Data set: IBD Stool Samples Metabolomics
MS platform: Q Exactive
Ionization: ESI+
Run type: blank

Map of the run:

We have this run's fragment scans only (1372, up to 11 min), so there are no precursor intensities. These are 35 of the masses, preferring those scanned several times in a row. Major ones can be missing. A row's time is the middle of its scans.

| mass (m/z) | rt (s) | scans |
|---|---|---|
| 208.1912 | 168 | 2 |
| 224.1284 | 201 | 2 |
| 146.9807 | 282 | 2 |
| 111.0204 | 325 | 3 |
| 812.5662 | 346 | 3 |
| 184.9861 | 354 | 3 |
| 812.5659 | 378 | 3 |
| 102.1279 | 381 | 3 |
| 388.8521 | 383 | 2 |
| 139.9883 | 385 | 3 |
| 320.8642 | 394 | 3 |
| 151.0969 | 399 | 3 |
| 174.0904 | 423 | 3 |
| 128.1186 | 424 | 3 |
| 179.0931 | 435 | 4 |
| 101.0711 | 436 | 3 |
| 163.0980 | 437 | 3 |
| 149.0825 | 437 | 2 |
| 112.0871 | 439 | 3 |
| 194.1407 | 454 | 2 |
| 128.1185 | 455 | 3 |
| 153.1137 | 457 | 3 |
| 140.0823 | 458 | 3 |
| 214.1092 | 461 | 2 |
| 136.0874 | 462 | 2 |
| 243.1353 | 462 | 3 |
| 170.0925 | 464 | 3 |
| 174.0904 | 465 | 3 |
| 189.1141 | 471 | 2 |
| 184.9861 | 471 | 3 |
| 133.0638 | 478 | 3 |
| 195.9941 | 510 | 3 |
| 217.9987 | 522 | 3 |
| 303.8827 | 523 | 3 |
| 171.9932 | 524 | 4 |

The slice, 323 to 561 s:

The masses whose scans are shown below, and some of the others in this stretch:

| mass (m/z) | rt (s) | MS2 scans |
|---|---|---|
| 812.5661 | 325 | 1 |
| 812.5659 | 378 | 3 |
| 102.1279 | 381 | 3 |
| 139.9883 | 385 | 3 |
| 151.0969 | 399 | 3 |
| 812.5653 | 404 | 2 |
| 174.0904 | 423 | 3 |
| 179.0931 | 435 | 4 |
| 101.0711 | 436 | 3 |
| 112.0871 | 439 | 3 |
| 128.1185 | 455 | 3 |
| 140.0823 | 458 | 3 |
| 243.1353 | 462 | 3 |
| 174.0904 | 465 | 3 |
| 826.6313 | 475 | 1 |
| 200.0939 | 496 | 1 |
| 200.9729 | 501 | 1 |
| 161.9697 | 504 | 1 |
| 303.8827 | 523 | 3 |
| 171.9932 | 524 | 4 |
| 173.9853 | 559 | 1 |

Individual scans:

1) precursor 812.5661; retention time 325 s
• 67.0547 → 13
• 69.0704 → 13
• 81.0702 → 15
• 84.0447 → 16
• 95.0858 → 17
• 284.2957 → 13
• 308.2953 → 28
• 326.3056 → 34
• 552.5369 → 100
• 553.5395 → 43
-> Best ion formula, uncertain: C41H83NO12P+. This scan alone may not settle the call. Confidence 0.65.
Assigned peaks: m/z 67.0547 C5H7+; m/z 69.0704 C5H9+; m/z 81.0702 C6H9+; m/z 84.0447 C4H6NO+; m/z 95.0858 C7H11+; m/z 284.2957 C18H38NO+; m/z 308.2953 C20H38NO+; m/z 326.3056 C20H40NO2+; m/z 552.5369 C35H70NO3+

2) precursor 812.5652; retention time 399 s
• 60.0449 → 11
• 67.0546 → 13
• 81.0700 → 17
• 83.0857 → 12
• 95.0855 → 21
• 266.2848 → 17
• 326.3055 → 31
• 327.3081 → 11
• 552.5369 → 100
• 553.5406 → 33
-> Tentatively the lipid PI-Cer 35:0;O3 (C41H82NO12P, [M+H]+). Confidence 0.54.
Assigned peaks: m/z 60.0449 C2H6NO+; m/z 67.0546 C5H7+; m/z 81.0700 C6H9+; m/z 83.0857 C6H11+; m/z 95.0855 C7H11+; m/z 266.2848 C18H36N+; m/z 326.3055 C20H40NO2+; m/z 552.5369 C35H70NO3+

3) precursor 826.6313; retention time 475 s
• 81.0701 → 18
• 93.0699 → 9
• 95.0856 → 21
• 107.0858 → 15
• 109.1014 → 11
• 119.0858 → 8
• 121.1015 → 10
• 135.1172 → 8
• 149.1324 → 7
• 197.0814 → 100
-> Low-mass fragments fit 149.1324 C11H17+, 135.1172 C10H15+, 121.1015 C9H13+, 119.0858 C9H11+, 109.1014 C8H13+, 107.0858 C8H11+, 95.0856 C7H11+, 93.0699 C7H9+, 81.0701 C6H9+.

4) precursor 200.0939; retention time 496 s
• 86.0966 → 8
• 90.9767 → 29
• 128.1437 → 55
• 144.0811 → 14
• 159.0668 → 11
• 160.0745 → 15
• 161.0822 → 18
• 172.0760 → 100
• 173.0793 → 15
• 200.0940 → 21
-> Best ion formula, uncertain: C10H10N5+. This spectrum alone may not be enough to confirm it.

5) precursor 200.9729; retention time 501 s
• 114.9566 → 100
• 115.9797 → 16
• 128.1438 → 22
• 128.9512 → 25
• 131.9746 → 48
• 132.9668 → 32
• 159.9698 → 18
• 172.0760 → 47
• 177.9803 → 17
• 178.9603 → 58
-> Likely inorganic or metal-containing ion. Confidence 0.80.

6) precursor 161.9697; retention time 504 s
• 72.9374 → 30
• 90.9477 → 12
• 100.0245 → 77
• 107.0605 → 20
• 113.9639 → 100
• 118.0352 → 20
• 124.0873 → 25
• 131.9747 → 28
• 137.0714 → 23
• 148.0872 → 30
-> No confident match or formula.

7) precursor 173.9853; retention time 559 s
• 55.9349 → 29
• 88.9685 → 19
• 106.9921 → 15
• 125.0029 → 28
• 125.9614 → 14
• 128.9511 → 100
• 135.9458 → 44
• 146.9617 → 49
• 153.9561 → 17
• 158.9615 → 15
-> Likely inorganic or metal-containing ion. Confidence 0.80.

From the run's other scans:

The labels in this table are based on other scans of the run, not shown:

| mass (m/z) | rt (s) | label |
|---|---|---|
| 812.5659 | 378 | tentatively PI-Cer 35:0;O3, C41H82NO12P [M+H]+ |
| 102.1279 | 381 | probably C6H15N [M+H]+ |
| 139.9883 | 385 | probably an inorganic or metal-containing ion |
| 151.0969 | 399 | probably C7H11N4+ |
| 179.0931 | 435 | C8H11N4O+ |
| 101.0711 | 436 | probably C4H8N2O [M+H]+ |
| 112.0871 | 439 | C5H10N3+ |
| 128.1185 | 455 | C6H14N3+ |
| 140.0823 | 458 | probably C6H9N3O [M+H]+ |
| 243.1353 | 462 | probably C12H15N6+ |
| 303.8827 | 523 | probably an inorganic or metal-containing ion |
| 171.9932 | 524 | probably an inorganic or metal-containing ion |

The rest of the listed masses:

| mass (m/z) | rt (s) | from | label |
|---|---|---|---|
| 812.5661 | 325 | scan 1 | tentatively C41H83NO12P+ |
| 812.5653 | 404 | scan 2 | tentatively PI-Cer 35:0;O3, C41H82NO12P [M+H]+ |
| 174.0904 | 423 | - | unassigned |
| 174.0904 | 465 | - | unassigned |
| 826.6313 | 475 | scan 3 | unassigned |
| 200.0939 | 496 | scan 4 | tentatively C10H10N5+ |
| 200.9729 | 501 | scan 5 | probably an inorganic or metal-containing ion |
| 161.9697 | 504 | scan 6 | unassigned |
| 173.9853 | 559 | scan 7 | probably an inorganic or metal-containing ion |